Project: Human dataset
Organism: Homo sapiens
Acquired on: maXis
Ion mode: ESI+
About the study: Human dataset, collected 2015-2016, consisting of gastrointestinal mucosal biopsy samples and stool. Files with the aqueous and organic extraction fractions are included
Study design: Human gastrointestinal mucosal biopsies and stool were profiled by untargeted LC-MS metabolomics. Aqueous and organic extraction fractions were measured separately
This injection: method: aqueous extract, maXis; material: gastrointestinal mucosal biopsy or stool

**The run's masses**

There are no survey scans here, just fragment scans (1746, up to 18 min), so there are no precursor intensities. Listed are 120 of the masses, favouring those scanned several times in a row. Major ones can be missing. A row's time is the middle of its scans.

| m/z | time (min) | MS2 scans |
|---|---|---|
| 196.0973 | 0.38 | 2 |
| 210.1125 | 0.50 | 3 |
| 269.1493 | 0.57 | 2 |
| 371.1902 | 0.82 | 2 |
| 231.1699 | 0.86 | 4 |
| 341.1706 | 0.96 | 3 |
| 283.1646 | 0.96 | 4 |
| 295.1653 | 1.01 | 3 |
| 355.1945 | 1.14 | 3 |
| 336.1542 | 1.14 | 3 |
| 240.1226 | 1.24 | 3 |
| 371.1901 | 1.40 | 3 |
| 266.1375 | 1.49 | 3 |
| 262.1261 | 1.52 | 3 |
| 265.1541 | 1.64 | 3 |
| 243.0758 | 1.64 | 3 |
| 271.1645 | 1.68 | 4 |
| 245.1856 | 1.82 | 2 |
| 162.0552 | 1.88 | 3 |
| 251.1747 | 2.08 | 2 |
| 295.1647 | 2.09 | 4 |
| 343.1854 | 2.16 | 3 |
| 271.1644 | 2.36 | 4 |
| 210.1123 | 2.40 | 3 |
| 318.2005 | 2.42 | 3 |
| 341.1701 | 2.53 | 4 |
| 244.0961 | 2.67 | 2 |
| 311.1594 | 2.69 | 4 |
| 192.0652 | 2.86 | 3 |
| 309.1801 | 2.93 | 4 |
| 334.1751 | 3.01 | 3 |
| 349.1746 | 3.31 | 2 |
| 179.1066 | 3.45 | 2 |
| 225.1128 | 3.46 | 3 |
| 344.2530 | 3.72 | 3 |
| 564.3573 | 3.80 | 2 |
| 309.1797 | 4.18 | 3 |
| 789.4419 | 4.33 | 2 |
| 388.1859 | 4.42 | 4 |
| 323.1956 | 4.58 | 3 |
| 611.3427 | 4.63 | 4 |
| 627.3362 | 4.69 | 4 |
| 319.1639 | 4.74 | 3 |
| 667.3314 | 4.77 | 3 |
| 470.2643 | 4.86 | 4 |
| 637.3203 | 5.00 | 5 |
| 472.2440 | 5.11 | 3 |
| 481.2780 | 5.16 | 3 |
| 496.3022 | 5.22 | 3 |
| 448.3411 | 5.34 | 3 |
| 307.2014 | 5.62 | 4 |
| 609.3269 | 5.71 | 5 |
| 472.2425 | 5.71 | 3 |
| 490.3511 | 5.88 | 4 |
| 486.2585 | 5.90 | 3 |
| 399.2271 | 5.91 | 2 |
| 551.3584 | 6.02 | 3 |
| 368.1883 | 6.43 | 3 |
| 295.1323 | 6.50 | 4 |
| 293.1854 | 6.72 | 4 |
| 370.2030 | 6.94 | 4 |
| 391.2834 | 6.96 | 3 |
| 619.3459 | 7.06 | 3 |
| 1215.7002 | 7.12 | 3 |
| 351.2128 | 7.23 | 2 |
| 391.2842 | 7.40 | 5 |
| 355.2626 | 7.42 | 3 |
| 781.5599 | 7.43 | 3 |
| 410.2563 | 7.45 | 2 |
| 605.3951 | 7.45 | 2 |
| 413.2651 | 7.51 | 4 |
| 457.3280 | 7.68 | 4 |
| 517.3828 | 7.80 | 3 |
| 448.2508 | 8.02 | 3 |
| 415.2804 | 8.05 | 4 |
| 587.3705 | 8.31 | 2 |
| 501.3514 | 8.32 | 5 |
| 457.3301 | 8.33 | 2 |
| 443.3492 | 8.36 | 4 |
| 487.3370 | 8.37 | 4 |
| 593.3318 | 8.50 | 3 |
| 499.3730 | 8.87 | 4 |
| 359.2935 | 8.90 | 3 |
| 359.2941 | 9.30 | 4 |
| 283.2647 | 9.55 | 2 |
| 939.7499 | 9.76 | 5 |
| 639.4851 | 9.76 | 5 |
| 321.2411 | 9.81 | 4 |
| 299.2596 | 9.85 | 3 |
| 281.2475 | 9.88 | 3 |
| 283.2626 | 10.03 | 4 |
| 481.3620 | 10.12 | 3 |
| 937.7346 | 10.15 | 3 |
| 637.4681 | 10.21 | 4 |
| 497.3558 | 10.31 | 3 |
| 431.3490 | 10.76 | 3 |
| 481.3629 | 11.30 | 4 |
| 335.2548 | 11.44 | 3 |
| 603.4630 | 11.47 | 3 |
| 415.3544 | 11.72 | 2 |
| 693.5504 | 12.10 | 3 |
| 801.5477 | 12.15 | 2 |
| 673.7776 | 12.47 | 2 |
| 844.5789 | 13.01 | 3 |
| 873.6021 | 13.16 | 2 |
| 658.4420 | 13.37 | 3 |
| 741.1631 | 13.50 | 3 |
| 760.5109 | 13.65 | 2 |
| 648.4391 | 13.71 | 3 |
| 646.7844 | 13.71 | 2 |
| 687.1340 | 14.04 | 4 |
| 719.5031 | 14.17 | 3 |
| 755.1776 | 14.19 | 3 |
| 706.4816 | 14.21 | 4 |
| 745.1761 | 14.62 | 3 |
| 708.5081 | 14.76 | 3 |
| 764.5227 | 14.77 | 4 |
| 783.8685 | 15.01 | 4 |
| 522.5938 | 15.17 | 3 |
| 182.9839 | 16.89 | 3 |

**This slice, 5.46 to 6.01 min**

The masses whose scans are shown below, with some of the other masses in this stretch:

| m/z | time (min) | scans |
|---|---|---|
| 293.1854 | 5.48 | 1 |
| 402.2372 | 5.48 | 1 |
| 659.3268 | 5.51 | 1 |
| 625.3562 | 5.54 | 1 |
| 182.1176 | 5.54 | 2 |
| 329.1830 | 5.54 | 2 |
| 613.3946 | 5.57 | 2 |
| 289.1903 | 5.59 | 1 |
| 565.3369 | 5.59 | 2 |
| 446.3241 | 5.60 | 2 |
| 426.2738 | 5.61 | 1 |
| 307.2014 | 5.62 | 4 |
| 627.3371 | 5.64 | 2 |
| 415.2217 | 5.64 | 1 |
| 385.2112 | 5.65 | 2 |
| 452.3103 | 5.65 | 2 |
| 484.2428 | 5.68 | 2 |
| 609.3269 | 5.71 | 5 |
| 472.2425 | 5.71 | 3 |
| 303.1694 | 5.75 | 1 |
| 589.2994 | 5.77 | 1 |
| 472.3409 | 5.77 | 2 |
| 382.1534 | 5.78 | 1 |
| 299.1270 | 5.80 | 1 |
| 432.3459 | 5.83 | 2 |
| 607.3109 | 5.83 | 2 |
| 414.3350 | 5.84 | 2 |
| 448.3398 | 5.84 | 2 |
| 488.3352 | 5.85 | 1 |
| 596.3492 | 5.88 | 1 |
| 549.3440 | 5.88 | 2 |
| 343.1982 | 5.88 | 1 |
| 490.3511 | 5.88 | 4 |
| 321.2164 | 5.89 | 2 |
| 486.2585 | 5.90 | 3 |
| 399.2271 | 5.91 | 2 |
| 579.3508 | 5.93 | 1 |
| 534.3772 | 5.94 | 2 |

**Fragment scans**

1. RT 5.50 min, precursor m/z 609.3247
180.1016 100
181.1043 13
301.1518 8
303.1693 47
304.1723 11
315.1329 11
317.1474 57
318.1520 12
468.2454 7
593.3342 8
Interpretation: Ion C33H45N4O7+, likely [M+H]+ of C33H44N4O7; structure open. Likely class: Tetrapyrroles and derivatives.
Peak assignments: 317.1474 C14H23NO7+•; 315.1329 C17H19N2O4+; 303.1693 C17H23N2O3+; 180.1016 C10H14NO2+

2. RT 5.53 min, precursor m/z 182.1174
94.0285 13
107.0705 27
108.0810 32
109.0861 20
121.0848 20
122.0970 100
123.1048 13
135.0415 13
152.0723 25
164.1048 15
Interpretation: Ion formula probably C10H16NO2+.

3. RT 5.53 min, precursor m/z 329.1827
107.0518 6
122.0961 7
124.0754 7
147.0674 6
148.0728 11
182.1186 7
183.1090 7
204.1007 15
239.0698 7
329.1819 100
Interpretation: Low-mass fragments fit 124.0754 C7H10NO+, 122.0961 C8H12N+.

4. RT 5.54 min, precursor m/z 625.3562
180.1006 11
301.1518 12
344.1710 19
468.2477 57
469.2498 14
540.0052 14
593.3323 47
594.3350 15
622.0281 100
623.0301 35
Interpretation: Ion C34H49N4O7+, likely [M+H]+ of C34H48N4O7; structure open.

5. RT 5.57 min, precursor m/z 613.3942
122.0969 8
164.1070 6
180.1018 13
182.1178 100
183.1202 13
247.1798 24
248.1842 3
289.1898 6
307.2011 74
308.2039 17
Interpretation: The ion at 307.2011 would be the monomer if this is a proton-bound dimer. Low-mass fragments fit 164.1070 C10H14NO+, 122.0969 C8H12N+. Tentative formulas, best first: C34H53N4O6+ 0.08.

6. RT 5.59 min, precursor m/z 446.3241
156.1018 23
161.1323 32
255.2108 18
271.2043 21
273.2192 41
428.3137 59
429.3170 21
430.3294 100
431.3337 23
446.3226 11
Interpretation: The ion is C27H44NO4+.

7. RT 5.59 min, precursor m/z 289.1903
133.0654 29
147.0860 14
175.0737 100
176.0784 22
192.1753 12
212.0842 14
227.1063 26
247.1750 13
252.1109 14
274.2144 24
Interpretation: Ion C17H25N2O2+, likely [M+H]+ of C17H24N2O2; structure open.

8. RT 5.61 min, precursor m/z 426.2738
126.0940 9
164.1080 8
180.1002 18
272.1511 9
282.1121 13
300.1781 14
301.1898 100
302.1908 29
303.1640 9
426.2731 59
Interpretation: Ion formula probably C25H36N3O3+.
Peak assignments: 426.2731 C25H36N3O3+ precursor; 301.1898 C18H25N2O2+ (C7H11NO lost); 282.1121 C17H16NO3+ (C8H20N2 lost)

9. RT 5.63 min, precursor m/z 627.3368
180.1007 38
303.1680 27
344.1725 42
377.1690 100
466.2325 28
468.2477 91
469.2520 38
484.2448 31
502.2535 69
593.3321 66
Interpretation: Ion C33H47N4O8+, likely [M+H]+ of C33H46N4O8; structure open.
Peak assignments: 502.2535 C26H36N3O7+ (C7H11NO lost); 484.2448 C26H34N3O6+ (C7H13NO2 lost); 468.2477 C26H34N3O5+ (C7H13NO3 lost); 466.2325 C26H32N3O5+ (C7H15NO3 lost); 377.1690 C19H25N2O6+; 344.1725 C19H24N2O4+•; 180.1007 C8H12N4O+•

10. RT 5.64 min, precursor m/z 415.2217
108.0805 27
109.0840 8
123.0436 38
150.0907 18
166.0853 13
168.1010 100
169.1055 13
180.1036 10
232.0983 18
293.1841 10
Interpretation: The ion is C23H31N2O5+.
Peak assignments: 168.1010 C9H14NO2+; 166.0853 C9H12NO2+; 150.0907 C9H12NO+; 123.0436 C7H7O2+; 108.0805 C7H10N+

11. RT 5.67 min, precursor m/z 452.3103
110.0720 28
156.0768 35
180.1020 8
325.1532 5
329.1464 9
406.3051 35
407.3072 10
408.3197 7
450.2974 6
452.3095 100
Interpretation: Ion C24H42N3O5+, likely [M+H]+ of C24H41N3O5; structure open.
Ranked candidates for C24H41N3O5 [M+H]+: O=C(O)CCCCCCCCCCCCCCCCC(=O)NC(Cc1cnc[nH]1)C(=O)O (in silico) (11%); CCCCCCCCC(O)C1CCC(CCCCC(=O)NC(Cc2cnc[nH]2)C(=O)O)O1 (in silico) (3%); none of these (86%)
Peak assignments: 452.3095 C24H42N3O5+ precursor; 406.3051 C23H40N3O3+ (CH2O2 lost); 180.1020 C10H14NO2+; 156.0768 C6H10N3O2+; 110.0720 C5H8N3+

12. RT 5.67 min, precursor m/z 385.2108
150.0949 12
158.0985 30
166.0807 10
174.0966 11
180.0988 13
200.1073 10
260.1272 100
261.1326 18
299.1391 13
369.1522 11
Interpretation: Ion formula probably C22H29N2O4+.
Peak assignments: 299.1391 C17H19N2O3+ (C5H10O lost); 260.1272 C15H18NO3+ (C7H11NO lost); 200.1073 C13H14NO+ (C9H15NO3 lost)

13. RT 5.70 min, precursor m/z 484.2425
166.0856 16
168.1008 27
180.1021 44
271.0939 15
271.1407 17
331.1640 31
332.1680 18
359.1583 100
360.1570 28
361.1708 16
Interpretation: Ion formula probably C26H34N3O6+. Possibly formed in the source.
Peak assignments: 360.1570 C20H24O6+•; 359.1583 C19H23N2O5+ (C7H11NO lost); 331.1640 C18H23N2O4+ (C8H11NO2 lost); 271.1407 C13H21NO5+•; 271.0939 C14H13N3O3+•; 180.1021 C10H14NO2+; 168.1008 C9H14NO2+; 166.0856 C9H12NO2+

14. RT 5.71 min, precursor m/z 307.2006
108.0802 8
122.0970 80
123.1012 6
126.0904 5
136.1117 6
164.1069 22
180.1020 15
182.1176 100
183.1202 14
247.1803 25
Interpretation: Ion formula probably C17H27N2O3+.
Peak assignments: 247.1803 C15H23N2O+ (C2H4O2 lost); 182.1176 C10H16NO2+ (C7H11NO lost); 180.1020 C10H14NO2+ (C7H13NO lost); 164.1069 C10H14NO+ (C7H13NO2 lost); 136.1117 C9H14N+ (C8H13NO3 lost); 126.0904 C7H12NO+ (C10H15NO2 lost); 122.0970 C8H12N+ (C9H15NO3 lost); 108.0802 C7H10N+ (C10H17NO3 lost)

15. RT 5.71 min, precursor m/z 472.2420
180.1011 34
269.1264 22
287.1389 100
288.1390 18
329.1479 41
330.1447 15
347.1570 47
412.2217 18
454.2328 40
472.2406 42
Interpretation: Ion C25H34N3O6+, likely [M+H]+ of C25H33N3O6; structure open.
Peak assignments: 472.2406 C25H34N3O6+ precursor; 454.2328 C25H32N3O5+ (H2O lost); 412.2217 C23H30N3O4+ (C2H4O2 lost); 330.1447 C17H20N3O4+ (C8H14O2 lost); 329.1479 C18H21N2O4+ (C7H13NO2 lost); 287.1389 C16H19N2O3+ (C9H15NO3 lost); 269.1264 C13H19NO5+•; 180.1011 C10H14NO2+

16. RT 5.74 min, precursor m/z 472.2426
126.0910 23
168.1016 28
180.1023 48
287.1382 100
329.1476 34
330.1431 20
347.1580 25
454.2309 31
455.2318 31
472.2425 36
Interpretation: Ion C25H34N3O6+, likely [M+H]+ of C25H33N3O6; structure open.
Peak assignments: 472.2425 C25H34N3O6+ precursor; 330.1431 C17H20N3O4+ (C8H14O2 lost); 287.1382 C16H19N2O3+ (C9H15NO3 lost); 180.1023 C10H14NO2+; 168.1016 C9H14NO2+; 126.0910 C7H12NO+

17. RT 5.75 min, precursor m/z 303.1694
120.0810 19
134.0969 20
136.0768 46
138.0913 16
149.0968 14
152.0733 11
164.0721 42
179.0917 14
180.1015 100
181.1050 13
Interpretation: Ion C17H23N2O3+, likely [M+H]+ of C17H22N2O3; structure open.
Peak assignments: 180.1015 C10H14NO2+ (C7H9NO lost); 149.0968 C10H13O+ (C7H10N2O2 lost); 138.0913 C8H12NO+ (C9H11NO2 lost); 134.0969 C9H12N+ (C8H11NO3 lost); 120.0810 C8H10N+ (C9H13NO3 lost)

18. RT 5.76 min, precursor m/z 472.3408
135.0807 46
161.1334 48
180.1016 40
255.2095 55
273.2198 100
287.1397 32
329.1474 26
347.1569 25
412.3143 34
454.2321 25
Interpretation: The ion is C29H46NO4+.

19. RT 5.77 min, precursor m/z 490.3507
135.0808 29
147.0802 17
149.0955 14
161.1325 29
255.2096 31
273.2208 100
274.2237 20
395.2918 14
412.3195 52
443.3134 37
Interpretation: Ion C29H48NO5+, likely [M+H]+ of C29H47NO5; structure open.
Ranked candidates for C29H47NO5 [M+H]+: CC(=O)OC1CC(CO)CNC12OC1CC3C4CCC5CC(O)CCC5(C)C4CCC3(C)C1C2C (in silico) (10%); none of these (90%)
Peak assignments: 443.3134 C28H43O4+ (CH5NO lost); 412.3195 C27H42NO2+ (C2H6O3 lost); 273.2208 C19H29O+; 255.2096 C19H27+; 161.1325 C12H17+; 149.0955 C10H13O+; 147.0802 C10H11O+; 135.0808 C9H11O+

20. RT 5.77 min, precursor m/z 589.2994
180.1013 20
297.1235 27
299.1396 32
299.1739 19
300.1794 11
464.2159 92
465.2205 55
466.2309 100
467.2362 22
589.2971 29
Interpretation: Ion C33H41N4O6+, likely [M+H]+ of C33H40N4O6; structure open.
Peak assignments: 589.2971 C33H41N4O6+ precursor; 464.2159 C26H30N3O5+ (C7H11NO lost); 300.1794 C15H26NO5+; 299.1739 C18H23N2O2+; 299.1396 C17H19N2O3+; 297.1235 C17H17N2O3+; 180.1013 C10H14NO2+

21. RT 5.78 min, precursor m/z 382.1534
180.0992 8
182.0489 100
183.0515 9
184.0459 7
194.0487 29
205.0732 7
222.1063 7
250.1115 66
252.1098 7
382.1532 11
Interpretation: Ion C16H24N5O4S+, likely [M+H]+ of C16H23N5O4S; structure open. Likely class: Purine nucleosides.
Ranked candidates for C16H23N5O4S [M+H]+: CSc1nc(NCC=C(C)C)c2ncn(C3OC(CO)C(O)C3O)c2n1 (50%); C=C(C)CCNc1nc(SC)nc2c1ncn2C1OC(CO)C(O)C1O (4%); none of these (46%)
Peak assignments: 382.1532 C16H24N5O4S+ precursor; 250.1115 C11H16N5S+ (C5H8O4 lost); 222.1063 C11H16N3S+ (C5H8N2O4 lost); 184.0459 C5H6N5O3+ (C11H18OS lost)

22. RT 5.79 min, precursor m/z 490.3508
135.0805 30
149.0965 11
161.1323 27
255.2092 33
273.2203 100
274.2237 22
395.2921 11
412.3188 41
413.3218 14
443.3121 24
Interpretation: Ion C29H48NO5+, likely [M+H]+ of C29H47NO5; structure open. Likely class: Steroids and steroid derivatives.
Ranked candidates for C29H47NO5 [M+H]+: CC(=O)OC1CC(CO)CNC12OC1CC3C4CCC5CC(O)CCC5(C)C4CCC3(C)C1C2C (in silico) (10%); none of these (90%)
Peak assignments: 412.3188 C27H42NO2+ (C2H6O3 lost); 273.2203 C19H29O+; 161.1323 C12H17+; 149.0965 C10H13O+; 135.0805 C9H11O+

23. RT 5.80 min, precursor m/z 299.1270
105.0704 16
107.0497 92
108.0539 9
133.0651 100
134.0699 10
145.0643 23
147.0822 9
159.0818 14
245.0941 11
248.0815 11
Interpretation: [M+H]+ of C18H18O4, probably Enterolactone, O=C1OCC(Cc2cccc(O)c2)C1Cc1cccc(O)c1. This scan alone may not settle the call.
Ranked candidates for C18H18O4 [M+H]+: Enterolactone, O=C1OCC(Cc2cccc(O)c2)C1Cc1cccc(O)c1 (84%); none of these (16%)
Peak assignments: 145.0643 C10H9O+ (C8H10O3 lost); 133.0651 C9H9O+ (C9H10O3 lost); 107.0497 C7H7O+ (C11H12O3 lost); 105.0704 C8H9+ (C10H10O4 lost)

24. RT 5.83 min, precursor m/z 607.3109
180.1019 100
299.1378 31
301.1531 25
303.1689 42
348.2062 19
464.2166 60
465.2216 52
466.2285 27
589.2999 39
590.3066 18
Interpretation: Ion C33H43N4O7+, likely [M+H]+ of C33H42N4O7; structure open. Likely class: Tetrapyrroles and derivatives.
Peak assignments: 589.2999 C33H41N4O6+ (H2O lost); 464.2166 C26H30N3O5+ (C7H13NO2 lost); 348.2062 C22H26N3O+; 303.1689 C17H23N2O3+; 301.1531 C17H21N2O3+; 299.1378 C17H19N2O3+; 180.1019 C10H14NO2+

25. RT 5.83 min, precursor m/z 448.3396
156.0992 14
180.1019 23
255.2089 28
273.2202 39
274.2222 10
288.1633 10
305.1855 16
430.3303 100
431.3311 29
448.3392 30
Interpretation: The ion is C27H46NO4+. This scan alone may not settle the call.
Peak assignments: 448.3392 C27H46NO4+ precursor; 430.3303 C27H44NO3+ (H2O lost); 273.2202 C19H29O+ (C8H17NO3 lost); 180.1019 C10H14NO2+

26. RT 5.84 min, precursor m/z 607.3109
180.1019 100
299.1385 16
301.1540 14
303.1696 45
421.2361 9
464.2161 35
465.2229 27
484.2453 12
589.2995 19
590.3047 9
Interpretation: Ion C33H43N4O7+, likely [M+H]+ of C33H42N4O7; structure open.
Peak assignments: 589.2995 C33H41N4O6+ (H2O lost); 464.2161 C26H30N3O5+ (C7H13NO2 lost); 421.2361 C27H33O4+ (C6H10N4O3 lost); 303.1696 C17H23N2O3+; 301.1540 C17H21N2O3+; 299.1385 C17H19N2O3+; 180.1019 C10H14NO2+

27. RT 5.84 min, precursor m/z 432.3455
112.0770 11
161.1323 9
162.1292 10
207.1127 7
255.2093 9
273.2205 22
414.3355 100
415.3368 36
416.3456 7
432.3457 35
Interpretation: Ion formula probably C27H46NO3+. This ion alone may not settle the call.
Peak assignments: 432.3457 C27H46NO3+ precursor; 414.3355 C27H44NO2+ (H2O lost); 273.2205 C19H29O+ (C8H17NO2 lost); 161.1323 C12H17+

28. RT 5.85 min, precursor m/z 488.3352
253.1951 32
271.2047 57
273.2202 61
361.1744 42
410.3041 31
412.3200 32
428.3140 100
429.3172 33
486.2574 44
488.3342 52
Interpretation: The ion is C29H46NO5+. Likely class: Steroids and steroid derivatives.
Peak assignments: 488.3342 C29H46NO5+ precursor; 428.3140 C27H42NO3+ (C2H4O2 lost); 412.3200 C27H42NO2+ (C2H4O3 lost); 410.3041 C27H40NO2+ (C2H6O3 lost); 273.2202 C19H29O+; 271.2047 C19H27O+; 253.1951 C19H25+

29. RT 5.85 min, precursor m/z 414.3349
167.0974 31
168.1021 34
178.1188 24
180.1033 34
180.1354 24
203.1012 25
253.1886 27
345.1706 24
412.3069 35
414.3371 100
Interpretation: Ion formula probably C27H44NO2+. Some main peaks are unassigned, so the spectrum may be mixed.

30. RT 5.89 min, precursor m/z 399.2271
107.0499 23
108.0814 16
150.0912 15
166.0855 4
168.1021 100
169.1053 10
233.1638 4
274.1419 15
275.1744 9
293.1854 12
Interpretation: Ion C23H31N2O4+, likely [M+H]+ of C23H30N2O4; structure open.
Peak assignments: 293.1854 C16H25N2O3+ (C7H6O lost); 275.1744 C16H23N2O2+ (C7H8O2 lost); 168.1021 C9H14NO2+; 166.0855 C9H12NO2+; 150.0912 C9H12NO+; 108.0814 C7H10N+; 107.0499 C7H7O+

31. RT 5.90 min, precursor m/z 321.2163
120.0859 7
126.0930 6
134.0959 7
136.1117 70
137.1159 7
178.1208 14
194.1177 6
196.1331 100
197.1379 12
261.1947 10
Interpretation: Tentative formulas, best first: C18H29N2O3+ 0.89. The first would be C18H28N2O3 as [M+H]+. Assuming C18H29N2O3+: peaks explained: 196.1331 C11H18NO2+, 194.1177 C11H16NO2+, 136.1117 C9H14N+, 134.0959 C9H12N+.

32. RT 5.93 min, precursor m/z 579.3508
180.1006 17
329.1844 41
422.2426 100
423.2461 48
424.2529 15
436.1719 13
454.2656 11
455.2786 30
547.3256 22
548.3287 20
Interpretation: Ion formula probably C33H47N4O5+.
Peak assignments: 547.3256 C32H43N4O4+ (CH4O lost); 455.2786 C28H39O5+ (C5H8N4 lost); 422.2426 C25H32N3O3+ (C8H15NO2 lost); 329.1844 C19H25N2O3+; 180.1006 C8H12N4O+•

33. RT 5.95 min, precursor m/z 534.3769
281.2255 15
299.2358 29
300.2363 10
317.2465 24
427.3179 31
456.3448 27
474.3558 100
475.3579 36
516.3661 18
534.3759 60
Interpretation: Ion C31H52NO6+, likely [M+H]+ of C31H51NO6; structure open.
Peak assignments: 534.3759 C31H52NO6+ precursor; 516.3661 C31H50NO5+ (H2O lost); 474.3558 C29H48NO4+ (C2H4O2 lost); 317.2465 C21H33O2+; 299.2358 C21H31O+; 281.2255 C21H29+

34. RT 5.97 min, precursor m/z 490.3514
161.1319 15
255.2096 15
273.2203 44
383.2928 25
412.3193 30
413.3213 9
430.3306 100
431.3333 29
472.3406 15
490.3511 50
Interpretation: The ion is C29H48NO5+.
Peak assignments: 490.3511 C29H48NO5+ precursor; 472.3406 C29H46NO4+ (H2O lost); 430.3306 C27H44NO3+ (C2H4O2 lost); 412.3193 C27H42NO2+ (C2H6O3 lost); 383.2928 C26H39O2+ (C3H9NO3 lost); 273.2203 C19H29O+; 255.2096 C19H27+; 161.1319 C12H17+

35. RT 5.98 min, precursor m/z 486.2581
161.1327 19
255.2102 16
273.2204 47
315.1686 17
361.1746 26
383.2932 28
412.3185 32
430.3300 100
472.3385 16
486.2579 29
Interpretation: Ion formula probably C26H36N3O6+. This scan alone may not settle the call. Some main peaks are unassigned, so the spectrum may be mixed.

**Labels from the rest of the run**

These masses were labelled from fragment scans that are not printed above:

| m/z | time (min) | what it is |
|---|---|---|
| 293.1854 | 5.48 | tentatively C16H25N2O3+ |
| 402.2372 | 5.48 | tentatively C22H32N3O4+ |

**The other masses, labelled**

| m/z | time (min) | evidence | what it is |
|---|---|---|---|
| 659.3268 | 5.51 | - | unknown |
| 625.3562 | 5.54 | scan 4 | probably C34H48N4O7 [M+H]+ |
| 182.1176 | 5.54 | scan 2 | tentatively C10H16NO2+ |
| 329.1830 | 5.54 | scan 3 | unknown |
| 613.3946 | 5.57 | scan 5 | unknown |
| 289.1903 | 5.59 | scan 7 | probably C17H24N2O2 [M+H]+ |
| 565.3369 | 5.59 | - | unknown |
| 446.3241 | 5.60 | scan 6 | probably C27H44NO4+ |
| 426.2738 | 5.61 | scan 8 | tentatively C25H36N3O3+ |
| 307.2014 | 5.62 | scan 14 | tentatively C17H27N2O3+ |
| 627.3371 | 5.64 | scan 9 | probably C33H46N4O8 [M+H]+ |
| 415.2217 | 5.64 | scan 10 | C23H31N2O5+ |
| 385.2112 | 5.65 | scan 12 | tentatively C22H29N2O4+ |
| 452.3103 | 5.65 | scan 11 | probably C24H41N3O5 [M+H]+ |
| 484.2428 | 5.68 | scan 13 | tentatively C26H34N3O6+ |
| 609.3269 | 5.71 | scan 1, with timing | probably [M+H-H2O]+ of the molecule that gives 627.3371 (C33H46N4O8) |
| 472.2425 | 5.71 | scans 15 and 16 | probably C25H33N3O6 [M+H]+ |
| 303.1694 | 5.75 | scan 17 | probably C17H22N2O3 [M+H]+ |
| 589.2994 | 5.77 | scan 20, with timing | probably [M+H-H2O]+ of the molecule that gives 607.3109 (C33H42N4O7) |
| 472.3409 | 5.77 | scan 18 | probably C29H46NO4+ |
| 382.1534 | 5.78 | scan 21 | probably C16H23N5O4S [M+H]+ |
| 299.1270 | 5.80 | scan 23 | likely Enterolactone, C18H18O4 [M+H]+ |
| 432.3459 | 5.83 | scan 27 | tentatively C27H46NO3+ |
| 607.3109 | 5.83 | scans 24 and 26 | probably C33H42N4O7 [M+H]+ |
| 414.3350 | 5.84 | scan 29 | tentatively C27H44NO2+ (the spectrum may be mixed) |
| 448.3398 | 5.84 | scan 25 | probably C27H46NO4+ |
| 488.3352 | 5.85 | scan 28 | C29H46NO5+ |
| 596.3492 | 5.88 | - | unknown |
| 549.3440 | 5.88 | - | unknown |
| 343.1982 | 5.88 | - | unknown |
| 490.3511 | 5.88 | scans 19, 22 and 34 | probably C29H47NO5 [M+H]+ |
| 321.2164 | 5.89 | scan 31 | unknown |
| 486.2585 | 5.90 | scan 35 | tentatively C26H36N3O6+ (the spectrum may be mixed) |
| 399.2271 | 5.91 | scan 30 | probably C23H30N2O4 [M+H]+ |
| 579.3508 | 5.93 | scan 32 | tentatively C33H47N4O5+ |
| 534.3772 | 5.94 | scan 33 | probably C31H51NO6 [M+H]+ |

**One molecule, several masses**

- At 5.64 min, 2 masses probably come from one molecule, C33H46N4O8: 627.3371 [M+H]+ and 609.3269 [M+H-H2O]+.
- At 5.83 min, 2 masses probably come from one molecule, C33H42N4O7: 607.3109 [M+H]+ and 589.2994 [M+H-H2O]+.